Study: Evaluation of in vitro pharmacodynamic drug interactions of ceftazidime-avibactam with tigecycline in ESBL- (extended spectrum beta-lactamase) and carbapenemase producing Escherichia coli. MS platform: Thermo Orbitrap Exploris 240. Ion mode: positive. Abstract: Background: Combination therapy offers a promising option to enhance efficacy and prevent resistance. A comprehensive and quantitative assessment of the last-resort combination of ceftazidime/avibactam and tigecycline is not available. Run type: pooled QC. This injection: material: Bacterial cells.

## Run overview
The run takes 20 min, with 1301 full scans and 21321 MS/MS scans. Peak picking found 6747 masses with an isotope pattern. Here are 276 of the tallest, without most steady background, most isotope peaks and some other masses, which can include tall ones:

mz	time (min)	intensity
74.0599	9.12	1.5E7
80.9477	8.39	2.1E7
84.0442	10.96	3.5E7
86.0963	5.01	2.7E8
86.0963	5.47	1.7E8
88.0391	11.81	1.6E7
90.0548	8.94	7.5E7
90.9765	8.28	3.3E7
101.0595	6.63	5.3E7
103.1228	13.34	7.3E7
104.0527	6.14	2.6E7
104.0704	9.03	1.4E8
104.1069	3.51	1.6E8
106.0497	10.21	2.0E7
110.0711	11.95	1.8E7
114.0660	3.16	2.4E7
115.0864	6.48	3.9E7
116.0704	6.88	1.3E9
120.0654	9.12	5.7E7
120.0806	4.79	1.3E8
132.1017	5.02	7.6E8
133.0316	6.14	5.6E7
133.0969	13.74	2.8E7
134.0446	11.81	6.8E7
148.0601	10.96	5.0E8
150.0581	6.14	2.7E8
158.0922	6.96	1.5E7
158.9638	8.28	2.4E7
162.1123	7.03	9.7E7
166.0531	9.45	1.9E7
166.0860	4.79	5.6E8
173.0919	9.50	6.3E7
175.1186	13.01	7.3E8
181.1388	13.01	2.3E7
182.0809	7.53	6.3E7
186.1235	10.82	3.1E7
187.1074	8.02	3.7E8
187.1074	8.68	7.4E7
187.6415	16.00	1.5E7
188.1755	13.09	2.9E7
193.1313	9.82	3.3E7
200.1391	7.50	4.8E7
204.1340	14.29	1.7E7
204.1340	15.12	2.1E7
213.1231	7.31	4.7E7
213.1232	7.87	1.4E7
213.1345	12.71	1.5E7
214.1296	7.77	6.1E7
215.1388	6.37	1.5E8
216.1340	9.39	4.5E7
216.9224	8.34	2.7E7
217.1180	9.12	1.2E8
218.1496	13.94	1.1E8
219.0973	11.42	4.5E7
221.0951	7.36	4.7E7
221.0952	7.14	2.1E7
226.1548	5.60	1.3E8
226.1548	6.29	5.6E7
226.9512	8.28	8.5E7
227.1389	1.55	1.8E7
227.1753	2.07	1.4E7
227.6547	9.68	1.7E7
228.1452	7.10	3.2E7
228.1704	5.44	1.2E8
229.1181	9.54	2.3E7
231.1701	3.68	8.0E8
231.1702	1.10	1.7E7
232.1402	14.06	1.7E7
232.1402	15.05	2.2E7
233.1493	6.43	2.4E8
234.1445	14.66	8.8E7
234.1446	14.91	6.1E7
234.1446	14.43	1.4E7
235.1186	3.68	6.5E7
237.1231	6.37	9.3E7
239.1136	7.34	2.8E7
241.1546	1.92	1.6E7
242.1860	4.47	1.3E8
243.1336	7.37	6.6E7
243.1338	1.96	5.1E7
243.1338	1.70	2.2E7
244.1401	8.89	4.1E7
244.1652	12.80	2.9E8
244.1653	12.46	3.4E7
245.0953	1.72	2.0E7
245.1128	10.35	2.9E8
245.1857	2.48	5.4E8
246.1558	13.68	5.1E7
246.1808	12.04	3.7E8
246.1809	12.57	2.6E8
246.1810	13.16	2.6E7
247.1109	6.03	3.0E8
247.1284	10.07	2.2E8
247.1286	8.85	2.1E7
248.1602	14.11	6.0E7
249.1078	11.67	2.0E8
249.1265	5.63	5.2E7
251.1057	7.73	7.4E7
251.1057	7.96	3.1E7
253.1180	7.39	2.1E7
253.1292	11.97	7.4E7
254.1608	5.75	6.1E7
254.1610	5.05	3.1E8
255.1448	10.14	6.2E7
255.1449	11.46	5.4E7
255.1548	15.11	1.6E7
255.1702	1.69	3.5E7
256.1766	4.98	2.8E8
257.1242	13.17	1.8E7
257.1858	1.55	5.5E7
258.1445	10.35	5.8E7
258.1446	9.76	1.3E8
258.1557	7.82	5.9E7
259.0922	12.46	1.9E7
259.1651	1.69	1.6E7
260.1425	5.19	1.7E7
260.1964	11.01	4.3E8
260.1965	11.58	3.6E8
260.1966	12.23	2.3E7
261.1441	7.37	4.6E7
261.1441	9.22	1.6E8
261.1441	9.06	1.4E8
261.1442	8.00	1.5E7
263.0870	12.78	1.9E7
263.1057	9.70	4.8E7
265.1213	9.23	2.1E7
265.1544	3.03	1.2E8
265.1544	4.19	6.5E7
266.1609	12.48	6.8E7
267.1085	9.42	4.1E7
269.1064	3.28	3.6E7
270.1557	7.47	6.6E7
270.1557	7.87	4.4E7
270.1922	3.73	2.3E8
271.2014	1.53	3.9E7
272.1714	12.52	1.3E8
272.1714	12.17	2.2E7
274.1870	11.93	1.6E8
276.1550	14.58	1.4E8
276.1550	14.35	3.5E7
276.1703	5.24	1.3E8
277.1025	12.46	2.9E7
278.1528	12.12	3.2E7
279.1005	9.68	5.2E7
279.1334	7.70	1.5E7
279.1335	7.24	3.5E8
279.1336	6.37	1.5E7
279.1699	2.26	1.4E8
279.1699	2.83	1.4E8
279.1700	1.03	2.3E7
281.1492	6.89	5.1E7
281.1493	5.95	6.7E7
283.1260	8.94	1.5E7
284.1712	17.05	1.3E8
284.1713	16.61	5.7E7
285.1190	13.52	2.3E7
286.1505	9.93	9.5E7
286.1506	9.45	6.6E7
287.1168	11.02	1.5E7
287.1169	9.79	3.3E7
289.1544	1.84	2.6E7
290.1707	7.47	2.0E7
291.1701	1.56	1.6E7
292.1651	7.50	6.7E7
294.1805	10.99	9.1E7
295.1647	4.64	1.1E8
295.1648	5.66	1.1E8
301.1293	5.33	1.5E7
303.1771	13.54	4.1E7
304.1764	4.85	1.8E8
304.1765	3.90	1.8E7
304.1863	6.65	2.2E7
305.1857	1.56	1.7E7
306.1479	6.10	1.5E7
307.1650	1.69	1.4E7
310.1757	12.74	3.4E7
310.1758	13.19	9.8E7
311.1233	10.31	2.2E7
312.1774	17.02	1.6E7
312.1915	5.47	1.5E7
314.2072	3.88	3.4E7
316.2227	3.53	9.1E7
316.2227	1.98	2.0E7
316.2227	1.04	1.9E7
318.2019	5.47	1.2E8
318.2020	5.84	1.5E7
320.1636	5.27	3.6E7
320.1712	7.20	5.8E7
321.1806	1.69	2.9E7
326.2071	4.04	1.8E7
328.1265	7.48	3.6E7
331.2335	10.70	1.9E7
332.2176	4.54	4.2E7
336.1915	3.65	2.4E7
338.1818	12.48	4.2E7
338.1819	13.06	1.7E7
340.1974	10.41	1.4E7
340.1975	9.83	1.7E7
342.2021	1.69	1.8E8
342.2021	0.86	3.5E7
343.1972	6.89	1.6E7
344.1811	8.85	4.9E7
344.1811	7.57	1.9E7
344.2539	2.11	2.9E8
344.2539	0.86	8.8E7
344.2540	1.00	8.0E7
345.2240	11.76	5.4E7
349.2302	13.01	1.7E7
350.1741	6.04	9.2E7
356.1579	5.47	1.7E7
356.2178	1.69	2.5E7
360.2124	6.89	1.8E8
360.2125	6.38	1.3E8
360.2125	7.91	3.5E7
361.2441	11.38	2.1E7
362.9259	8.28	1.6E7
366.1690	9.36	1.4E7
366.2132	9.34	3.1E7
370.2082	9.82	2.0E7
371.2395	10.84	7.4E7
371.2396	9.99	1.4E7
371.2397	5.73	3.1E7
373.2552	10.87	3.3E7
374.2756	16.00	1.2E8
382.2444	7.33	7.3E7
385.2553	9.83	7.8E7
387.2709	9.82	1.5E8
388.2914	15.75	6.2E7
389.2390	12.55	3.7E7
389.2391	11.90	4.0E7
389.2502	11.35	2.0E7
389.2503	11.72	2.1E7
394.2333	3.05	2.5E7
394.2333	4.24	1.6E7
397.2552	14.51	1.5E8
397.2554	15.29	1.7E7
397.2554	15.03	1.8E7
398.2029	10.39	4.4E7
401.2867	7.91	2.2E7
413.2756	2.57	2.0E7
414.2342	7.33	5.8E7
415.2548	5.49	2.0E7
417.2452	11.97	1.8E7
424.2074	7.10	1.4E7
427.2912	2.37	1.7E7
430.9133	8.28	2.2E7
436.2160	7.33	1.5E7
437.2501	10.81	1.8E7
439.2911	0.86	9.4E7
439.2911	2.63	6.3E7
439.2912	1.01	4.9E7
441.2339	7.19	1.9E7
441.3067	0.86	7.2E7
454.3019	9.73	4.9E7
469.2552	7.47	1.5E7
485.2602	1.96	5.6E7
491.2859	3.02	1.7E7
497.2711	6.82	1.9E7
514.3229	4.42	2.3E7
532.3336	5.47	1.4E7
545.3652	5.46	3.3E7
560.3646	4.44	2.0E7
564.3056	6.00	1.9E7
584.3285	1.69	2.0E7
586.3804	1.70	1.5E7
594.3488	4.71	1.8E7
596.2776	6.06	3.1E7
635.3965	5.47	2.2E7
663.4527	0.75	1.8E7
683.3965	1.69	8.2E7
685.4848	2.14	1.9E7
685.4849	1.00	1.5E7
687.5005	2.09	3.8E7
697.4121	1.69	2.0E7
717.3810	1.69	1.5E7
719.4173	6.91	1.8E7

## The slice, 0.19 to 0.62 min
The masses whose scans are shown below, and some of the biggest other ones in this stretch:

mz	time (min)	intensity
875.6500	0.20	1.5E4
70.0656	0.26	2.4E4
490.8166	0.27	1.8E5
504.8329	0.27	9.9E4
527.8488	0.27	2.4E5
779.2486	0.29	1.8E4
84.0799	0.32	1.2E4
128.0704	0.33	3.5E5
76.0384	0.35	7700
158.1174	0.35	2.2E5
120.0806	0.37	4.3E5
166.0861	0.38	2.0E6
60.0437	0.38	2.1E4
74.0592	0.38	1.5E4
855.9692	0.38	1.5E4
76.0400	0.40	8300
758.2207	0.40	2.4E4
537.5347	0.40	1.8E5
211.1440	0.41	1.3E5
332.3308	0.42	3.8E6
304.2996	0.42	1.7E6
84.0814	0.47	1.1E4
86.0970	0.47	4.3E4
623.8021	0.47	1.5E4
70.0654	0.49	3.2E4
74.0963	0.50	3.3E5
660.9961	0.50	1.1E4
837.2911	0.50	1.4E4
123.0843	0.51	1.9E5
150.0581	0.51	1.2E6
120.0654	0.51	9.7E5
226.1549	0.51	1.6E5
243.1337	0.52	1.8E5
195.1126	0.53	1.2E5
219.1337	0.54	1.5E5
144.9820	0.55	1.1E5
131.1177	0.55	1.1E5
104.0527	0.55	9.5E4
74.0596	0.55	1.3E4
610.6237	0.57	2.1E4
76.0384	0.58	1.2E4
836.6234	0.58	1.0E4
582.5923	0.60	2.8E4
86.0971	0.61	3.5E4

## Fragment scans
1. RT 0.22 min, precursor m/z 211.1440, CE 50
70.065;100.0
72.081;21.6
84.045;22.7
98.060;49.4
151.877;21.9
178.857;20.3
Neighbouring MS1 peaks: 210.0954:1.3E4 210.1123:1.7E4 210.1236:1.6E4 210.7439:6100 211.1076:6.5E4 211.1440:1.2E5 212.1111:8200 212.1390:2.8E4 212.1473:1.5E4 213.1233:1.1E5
Ion formula C11H19N2O2+; adduct and structure open. Confidence 1.00. Class: Carboxylic acids and derivatives.
Peak assignments:
  70.065 C4H8N+
  72.081 C4H10N+
  84.045 C4H6NO+
  98.060 C5H8NO+

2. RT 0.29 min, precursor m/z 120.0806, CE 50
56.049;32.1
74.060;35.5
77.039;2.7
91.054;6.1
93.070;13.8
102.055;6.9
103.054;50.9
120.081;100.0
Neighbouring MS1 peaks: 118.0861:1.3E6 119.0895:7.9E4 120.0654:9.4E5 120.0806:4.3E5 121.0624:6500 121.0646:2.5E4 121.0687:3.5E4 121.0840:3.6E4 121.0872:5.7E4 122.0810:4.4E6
Ion formula C8H10N+; adduct and structure open. May be an in-source fragment. Confidence 1.00.
Peak assignments:
  56.049 C3H6N+ (loss of C5H4)
  77.039 C6H5+ (loss of C2H5N)
  91.054 C7H7+ (loss of CH3N)
  93.070 C7H9+ (loss of HCN)
  103.054 C8H7+ (loss of NH3)
  120.081 C8H10N+ (precursor)

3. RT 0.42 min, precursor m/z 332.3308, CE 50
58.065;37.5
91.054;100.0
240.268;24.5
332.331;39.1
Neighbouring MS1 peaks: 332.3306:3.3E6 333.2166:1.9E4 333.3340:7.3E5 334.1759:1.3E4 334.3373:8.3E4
[M]+ of C23H42N: Benzyl-dimethyl-tetradecylammonium, CCCCCCCCCCCCCC[N+](C)(C)Cc1ccccc1, or an isomer much like it. Confidence 0.97. Class: Benzene and substituted derivatives.
Peak assignments:
  58.065 C3H8N+
  91.054 C7H7+
  240.268 C16H34N+ (loss of C7H8)
  332.331 C23H42N+ (precursor)

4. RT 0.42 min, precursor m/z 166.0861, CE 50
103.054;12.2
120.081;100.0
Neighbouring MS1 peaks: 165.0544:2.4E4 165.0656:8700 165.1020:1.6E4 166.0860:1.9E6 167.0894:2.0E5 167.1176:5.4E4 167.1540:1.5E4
Putatively Phenylalanine (C9H11NO2, [M+H]+): NC(Cc1ccccc1)C(=O)O. Class: Organic acids and derivatives > Carboxylic acids and derivatives.
Peak assignments:
  103.054 C8H7+ (loss of CH5NO2)
  120.081 C8H10N+ (loss of CH2O2)

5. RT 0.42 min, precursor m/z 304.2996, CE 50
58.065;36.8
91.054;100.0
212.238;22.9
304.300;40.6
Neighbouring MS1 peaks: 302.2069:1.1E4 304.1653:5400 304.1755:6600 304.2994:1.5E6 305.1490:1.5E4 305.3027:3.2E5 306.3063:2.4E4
[M]+ of C21H38N: Benzododecinium, CCCCCCCCCCCC[N+](C)(C)Cc1ccccc1, or an isomer much like it. Confidence 0.97. Class: Benzene and substituted derivatives.
Peak assignments:
  58.065 C3H8N+
  91.054 C7H7+
  212.238 C14H30N+ (loss of C7H8)
  304.300 C21H38N+ (precursor)

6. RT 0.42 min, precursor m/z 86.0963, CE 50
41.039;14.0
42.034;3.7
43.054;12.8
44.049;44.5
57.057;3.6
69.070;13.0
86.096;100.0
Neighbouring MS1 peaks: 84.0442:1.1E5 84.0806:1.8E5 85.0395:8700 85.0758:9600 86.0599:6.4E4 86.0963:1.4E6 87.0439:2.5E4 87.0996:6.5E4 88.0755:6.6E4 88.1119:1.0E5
Ion formula C5H12N+; adduct and structure open. May be an in-source fragment. Confidence 1.00.
Peak assignments:
  41.039 C3H5+ (loss of C2H7N)
  42.034 C2H4N+ (loss of C3H8)
  43.054 C3H7+ (loss of C2H5N)
  44.049 C2H6N+ (loss of C3H6)
  69.070 C5H9+ (loss of NH3)
  86.096 C5H12N+ (precursor)

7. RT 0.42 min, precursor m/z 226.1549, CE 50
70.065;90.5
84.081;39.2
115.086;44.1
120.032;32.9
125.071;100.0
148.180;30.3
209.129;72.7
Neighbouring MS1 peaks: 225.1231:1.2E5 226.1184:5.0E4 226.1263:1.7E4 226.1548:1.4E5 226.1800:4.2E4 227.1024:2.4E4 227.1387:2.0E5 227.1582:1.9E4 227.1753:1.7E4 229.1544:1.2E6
C11H20N3O2+; most likely C11H19N3O2 as [M+H]+. No structure assigned. Confidence 0.78. Class: Carboxylic acids and derivatives.
Peak assignments:
  70.065 C4H8N+
  84.081 C5H10N+
  115.086 C5H11N2O+
  120.032 C6H4N2O+•
  125.071 C6H9N2O+
  209.129 C11H17N2O2+ (loss of NH3)

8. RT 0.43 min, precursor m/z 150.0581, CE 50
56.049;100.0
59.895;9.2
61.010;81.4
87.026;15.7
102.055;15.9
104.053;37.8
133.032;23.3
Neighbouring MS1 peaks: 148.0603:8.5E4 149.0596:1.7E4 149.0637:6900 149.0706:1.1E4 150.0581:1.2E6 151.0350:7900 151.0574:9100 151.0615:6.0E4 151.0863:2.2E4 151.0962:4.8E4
[M+H]+ of Methionine (C5H11NO2S); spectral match. C(=O)(O)C(N)CCSC. Compound class: Organic acids and derivatives > Carboxylic acids and derivatives.
Peak assignments:
  56.049 C3H6N+ (loss of C2H6O2S)
  61.010 C2H5S+ (loss of C3H7NO2)
  87.026 C4H7S+ (loss of CH5NO2)
  102.055 C4H8NO2+ (loss of CH4S)
  104.053 C4H10NS+ (loss of CH2O2)
  133.032 C5H9O2S+ (loss of NH3)

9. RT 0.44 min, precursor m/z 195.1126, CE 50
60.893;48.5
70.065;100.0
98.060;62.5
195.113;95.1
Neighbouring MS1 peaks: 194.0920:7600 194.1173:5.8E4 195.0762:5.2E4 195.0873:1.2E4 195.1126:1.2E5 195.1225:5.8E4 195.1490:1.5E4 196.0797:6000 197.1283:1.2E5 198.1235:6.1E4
Ion formula C10H15N2O2+; adduct and structure open. Confidence 0.96.
Peak assignments:
  70.065 C4H8N+
  98.060 C5H8NO+ (loss of C5H7NO)
  195.113 C10H15N2O2+ (precursor)

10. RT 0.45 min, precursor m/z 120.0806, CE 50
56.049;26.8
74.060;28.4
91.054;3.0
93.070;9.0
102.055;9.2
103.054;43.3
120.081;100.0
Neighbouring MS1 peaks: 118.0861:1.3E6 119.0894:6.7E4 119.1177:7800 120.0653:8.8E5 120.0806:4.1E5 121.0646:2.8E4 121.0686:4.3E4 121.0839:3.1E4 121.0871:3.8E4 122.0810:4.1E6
Ion formula C8H10N+; adduct and structure open. May be an in-source fragment. Confidence 1.00.
Peak assignments:
  56.049 C3H6N+ (loss of C5H4)
  91.054 C7H7+ (loss of CH3N)
  93.070 C7H9+ (loss of HCN)
  103.054 C8H7+ (loss of NH3)
  120.081 C8H10N+ (precursor)

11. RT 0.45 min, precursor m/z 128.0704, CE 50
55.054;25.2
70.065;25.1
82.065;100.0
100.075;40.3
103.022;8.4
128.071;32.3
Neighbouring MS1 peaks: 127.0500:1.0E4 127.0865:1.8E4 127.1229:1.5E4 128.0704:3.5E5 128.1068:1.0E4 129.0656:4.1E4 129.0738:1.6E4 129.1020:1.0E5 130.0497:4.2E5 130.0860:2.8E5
C6H10NO2+; most likely C6H9NO2 as [M+H]+. No structure assigned. Confidence 0.79.
Peak assignments:
  55.054 C4H7+ (loss of C2H3NO2)
  70.065 C4H8N+ (loss of C2H2O2)
  82.065 C5H8N+ (loss of CH2O2)
  100.075 C5H10NO+ (loss of CO)
  128.071 C6H10NO2+ (precursor)

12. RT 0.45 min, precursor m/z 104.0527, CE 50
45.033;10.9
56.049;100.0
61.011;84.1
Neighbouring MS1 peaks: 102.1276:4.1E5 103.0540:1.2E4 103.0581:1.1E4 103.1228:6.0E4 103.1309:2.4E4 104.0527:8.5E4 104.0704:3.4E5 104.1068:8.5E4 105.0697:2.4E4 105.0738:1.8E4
Ion formula C4H10NS+; adduct and structure open. May be an in-source fragment. Confidence 1.00.
Peak assignments:
  56.049 C3H6N+ (loss of CH4S)
  61.011 C2H5S+ (loss of C2H5N)

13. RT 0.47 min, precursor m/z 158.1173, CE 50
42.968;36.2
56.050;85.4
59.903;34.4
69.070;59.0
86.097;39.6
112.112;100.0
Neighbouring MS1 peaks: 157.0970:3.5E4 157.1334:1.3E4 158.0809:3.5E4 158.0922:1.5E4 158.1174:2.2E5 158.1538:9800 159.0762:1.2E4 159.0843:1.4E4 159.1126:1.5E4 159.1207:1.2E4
C8H16NO2+; most likely C8H15NO2 as [M+H]+. No structure assigned. Confidence 0.82. Class: Carboxylic acids and derivatives.
Peak assignments:
  56.050 C3H6N+
  69.070 C5H9+ (loss of C3H7NO2)
  86.097 C5H12N+ (loss of C3H4O2)
  112.112 C7H14N+ (loss of CH2O2)
Possible structures for C8H15NO2 [M+H]+ (probability):
  2-(ethenylamino)-4-methylpentanoic acid, C=CNC(CC(C)C)C(=O)O (0.15)
  2-methyl-4-(2-methylpropyl)-1,3-oxazolidin-5-one, CC(C)CC1NC(C)OC1=O (0.09)
  2-(pentylideneamino)propanoic acid, CCCCC=NC(C)C(=O)O (0.06)
  C=CNC(C(=O)O)C(C)CC (in silico) (0.05)
  other (0.65)

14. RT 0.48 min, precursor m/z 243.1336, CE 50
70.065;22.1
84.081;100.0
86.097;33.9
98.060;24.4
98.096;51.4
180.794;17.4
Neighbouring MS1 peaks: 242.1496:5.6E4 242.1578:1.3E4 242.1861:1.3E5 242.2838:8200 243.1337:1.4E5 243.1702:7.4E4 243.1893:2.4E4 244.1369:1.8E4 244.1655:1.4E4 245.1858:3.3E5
Ion formula C11H19N2O4+; adduct and structure open. Confidence 0.99.
Peak assignments:
  70.065 C4H8N+
  84.081 C5H10N+
  86.097 C5H12N+
  98.060 C5H8NO+
  98.096 C6H12N+

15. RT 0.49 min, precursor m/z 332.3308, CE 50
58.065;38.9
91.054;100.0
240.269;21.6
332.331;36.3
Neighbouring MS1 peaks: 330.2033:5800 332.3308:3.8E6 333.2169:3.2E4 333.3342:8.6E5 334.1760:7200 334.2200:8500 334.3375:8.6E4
Ion formula C23H42N+; adduct and structure open. Confidence 1.00. Class: Benzene and substituted derivatives.
Peak assignments:
  58.065 C3H8N+
  91.054 C7H7+
  240.269 C16H34N+ (loss of C7H8)
  332.331 C23H42N+ (precursor)

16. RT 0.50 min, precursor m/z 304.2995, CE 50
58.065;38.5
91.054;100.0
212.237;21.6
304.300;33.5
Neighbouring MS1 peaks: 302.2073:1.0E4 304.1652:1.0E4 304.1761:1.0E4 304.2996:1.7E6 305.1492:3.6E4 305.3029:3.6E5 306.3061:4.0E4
[M]+ of Benzododecinium (C21H38N); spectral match. CCCCCCCCCCCC[N+](C)(C)Cc1ccccc1 Branching and double-bond position are not determined by this spectrum. (Benzenoids / Benzene and substituted derivatives).
Peak assignments:
  58.065 C3H8N+
  91.054 C7H7+
  212.237 C14H30N+ (loss of C7H8)
  304.300 C21H38N+ (precursor)

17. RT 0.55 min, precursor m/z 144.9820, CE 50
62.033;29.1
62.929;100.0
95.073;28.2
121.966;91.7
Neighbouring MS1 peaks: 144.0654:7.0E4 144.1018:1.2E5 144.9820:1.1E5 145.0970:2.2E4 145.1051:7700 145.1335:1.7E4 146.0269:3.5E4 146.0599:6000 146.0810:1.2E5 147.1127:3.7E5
Reads as inorganic or metal-containing ion. Confidence 0.65.

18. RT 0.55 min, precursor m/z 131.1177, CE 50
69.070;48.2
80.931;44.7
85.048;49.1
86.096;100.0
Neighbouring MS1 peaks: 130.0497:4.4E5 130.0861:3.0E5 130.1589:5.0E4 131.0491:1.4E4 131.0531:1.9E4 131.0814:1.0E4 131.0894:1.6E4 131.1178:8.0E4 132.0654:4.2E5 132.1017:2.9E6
C6H15N2O+; most likely C6H14N2O as [M+H]+. No structure assigned. Confidence 0.79. Class: Carboxylic acids and derivatives.
Peak assignments:
  69.070 C5H9+ (loss of CH6N2O)
  86.096 C5H12N+ (loss of CH3NO)
Possible structures for C6H14N2O [M+H]+ (probability):
  isoleucinamide, CCC(C)C(N)C(N)=O (0.28)
  CC(C)CC(N)C(N)=O (0.16)
  CC(C)(C)C(N)C(N)=O (0.03)
  other (0.53)

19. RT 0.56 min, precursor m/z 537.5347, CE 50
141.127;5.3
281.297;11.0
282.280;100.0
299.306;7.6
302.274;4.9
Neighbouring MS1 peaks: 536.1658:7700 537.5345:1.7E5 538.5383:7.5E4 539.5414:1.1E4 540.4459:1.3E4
[M+H]+ of C34H68N2O2; a weak lead is N-[2-(hexadecanoylamino)ethyl]hexadecanamide, CCCCCCCCCCCCCCCC(=O)NCCNC(=O)CCCCCCCCCCCCCCC or something close to it. Confidence 0.51. Class: Fatty Acyls.
Peak assignments:
  141.127 C9H17O+
  282.280 C18H36NO+
  299.306 C18H39N2O+
Possible structures for C34H68N2O2 [M+H]+ (probability):
  N-[2-(hexadecanoylamino)ethyl]hexadecanamide, CCCCCCCCCCCCCCCC(=O)NCCNC(=O)CCCCCCCCCCCCCCC (0.35)
  other (0.65)

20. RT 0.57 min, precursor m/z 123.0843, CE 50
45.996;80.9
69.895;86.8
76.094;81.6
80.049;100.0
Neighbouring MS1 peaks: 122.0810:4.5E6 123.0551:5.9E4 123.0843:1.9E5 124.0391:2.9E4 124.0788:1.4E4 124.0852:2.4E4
Tentative composition C4H12NO3+. The selected precursor is its M+1 isotope peak.

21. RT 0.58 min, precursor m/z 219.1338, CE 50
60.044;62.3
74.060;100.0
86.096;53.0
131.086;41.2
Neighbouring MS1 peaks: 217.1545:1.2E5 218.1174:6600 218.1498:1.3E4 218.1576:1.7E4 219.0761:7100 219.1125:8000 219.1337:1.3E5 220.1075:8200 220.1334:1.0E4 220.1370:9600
C9H19N2O4+; most likely C9H18N2O4 as [M+H]+. No structure assigned. Confidence 0.86. Class: Carboxylic acids and derivatives.
Peak assignments:
  60.044 C2H6NO+
  74.060 C3H8NO+
  86.096 C5H12N+
Possible structures for C9H18N2O4 [M+H]+ (probability):
  Serylleucine, CC(C)CC(NC(=O)C(N)CO)C(=O)O (0.19)
  other (0.81)

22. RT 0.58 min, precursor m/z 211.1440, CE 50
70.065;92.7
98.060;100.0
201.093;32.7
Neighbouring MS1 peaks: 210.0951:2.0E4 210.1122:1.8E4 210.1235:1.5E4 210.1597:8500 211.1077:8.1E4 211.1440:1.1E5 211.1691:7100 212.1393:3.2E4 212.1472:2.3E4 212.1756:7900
C11H19N2O2+; most likely C11H18N2O2 as [M+H]+. No structure assigned. Confidence 0.83. Class: Carboxylic acids and derivatives.
Peak assignments:
  70.065 C4H8N+
  98.060 C5H8NO+
Possible structures for C11H18N2O2 [M+H]+ (probability):
  Cyclo(proline-leucine), CC(C)CC1NC(=O)C2CCCN2C1=O (0.37)
  other (0.63)

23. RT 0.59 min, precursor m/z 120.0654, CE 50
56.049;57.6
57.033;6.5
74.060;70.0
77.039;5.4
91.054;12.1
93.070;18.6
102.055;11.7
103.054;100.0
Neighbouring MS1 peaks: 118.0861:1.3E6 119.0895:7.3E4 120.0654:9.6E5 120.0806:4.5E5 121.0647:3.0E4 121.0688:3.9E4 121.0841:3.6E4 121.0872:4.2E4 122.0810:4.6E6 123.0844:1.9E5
Ion formula C4H10NO3+; adduct and structure open. Confidence 1.00. Class: Carboxylic acids and derivatives.
Peak assignments:
  56.049 C3H6N+ (loss of CH2O2 + H2O)
  57.033 C3H5O+ (loss of CH5NO2)
  74.060 C3H8NO+ (loss of CH2O2)
  102.055 C4H8NO2+ (loss of H2O)

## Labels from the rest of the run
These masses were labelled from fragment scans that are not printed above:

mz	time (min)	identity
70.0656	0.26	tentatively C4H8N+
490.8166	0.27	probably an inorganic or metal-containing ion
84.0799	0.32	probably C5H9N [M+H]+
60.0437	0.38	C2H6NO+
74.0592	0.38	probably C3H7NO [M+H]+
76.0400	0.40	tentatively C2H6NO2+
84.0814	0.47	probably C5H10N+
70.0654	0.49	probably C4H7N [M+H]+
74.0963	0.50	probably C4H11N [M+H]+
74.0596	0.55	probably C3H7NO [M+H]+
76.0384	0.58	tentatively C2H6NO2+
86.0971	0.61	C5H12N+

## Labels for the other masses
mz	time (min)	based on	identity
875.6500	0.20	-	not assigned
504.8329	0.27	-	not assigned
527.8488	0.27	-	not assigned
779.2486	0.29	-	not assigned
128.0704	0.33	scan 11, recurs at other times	probably C6H9NO2 [M+H]+ (perhaps background, or a peak's tail)
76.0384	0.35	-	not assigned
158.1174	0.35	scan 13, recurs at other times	probably C8H15NO2 [M+H]+ (perhaps background, or a peak's tail)
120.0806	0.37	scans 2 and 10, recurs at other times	C8H10N+ (perhaps background, or a peak's tail)
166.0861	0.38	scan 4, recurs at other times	putatively Phenylalanine, C9H11NO2 [M+H]+ (perhaps background, or a peak's tail)
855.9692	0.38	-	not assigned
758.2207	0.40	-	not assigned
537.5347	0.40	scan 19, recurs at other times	tentatively N-[2-(hexadecanoylamino)ethyl]hexadecanamide or an isomer, C34H68N2O2 [M+H]+, usually a lab contaminant (perhaps background, or a peak's tail)
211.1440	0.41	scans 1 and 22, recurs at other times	probably C11H18N2O2 [M+H]+ (perhaps background, or a peak's tail)
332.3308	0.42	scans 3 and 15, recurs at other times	Benzyl-dimethyl-tetradecylammonium or an isomer, C23H42N [M]+, usually a lab contaminant (perhaps background, or a peak's tail)
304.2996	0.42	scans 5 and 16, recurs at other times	Benzododecinium or an isomer, C21H38N [M]+, usually a lab contaminant (perhaps background, or a peak's tail)
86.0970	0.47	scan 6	C5H12N+
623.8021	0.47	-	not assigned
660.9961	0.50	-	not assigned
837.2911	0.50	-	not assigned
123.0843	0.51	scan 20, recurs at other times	perhaps an isotope peak of C4H12NO3+ (perhaps background, or a peak's tail)
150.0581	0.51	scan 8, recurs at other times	putatively Methionine, C5H11NO2S [M+H]+ (perhaps background, or a peak's tail)
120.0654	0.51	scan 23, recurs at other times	C4H10NO3+ (perhaps background, or a peak's tail)
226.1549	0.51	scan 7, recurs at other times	probably C11H19N3O2 [M+H]+ (perhaps background, or a peak's tail)
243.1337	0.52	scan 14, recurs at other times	C11H19N2O4+ (perhaps background, or a peak's tail)
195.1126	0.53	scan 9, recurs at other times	C10H15N2O2+ (perhaps background, or a peak's tail)
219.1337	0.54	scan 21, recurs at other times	probably C9H18N2O4 [M+H]+ (perhaps background, or a peak's tail)
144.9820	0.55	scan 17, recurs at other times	probably an inorganic or metal-containing ion (perhaps background, or a peak's tail)
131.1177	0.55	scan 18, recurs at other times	probably C6H14N2O [M+H]+ (perhaps background, or a peak's tail)
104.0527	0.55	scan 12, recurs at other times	C4H10NS+ (perhaps background, or a peak's tail)
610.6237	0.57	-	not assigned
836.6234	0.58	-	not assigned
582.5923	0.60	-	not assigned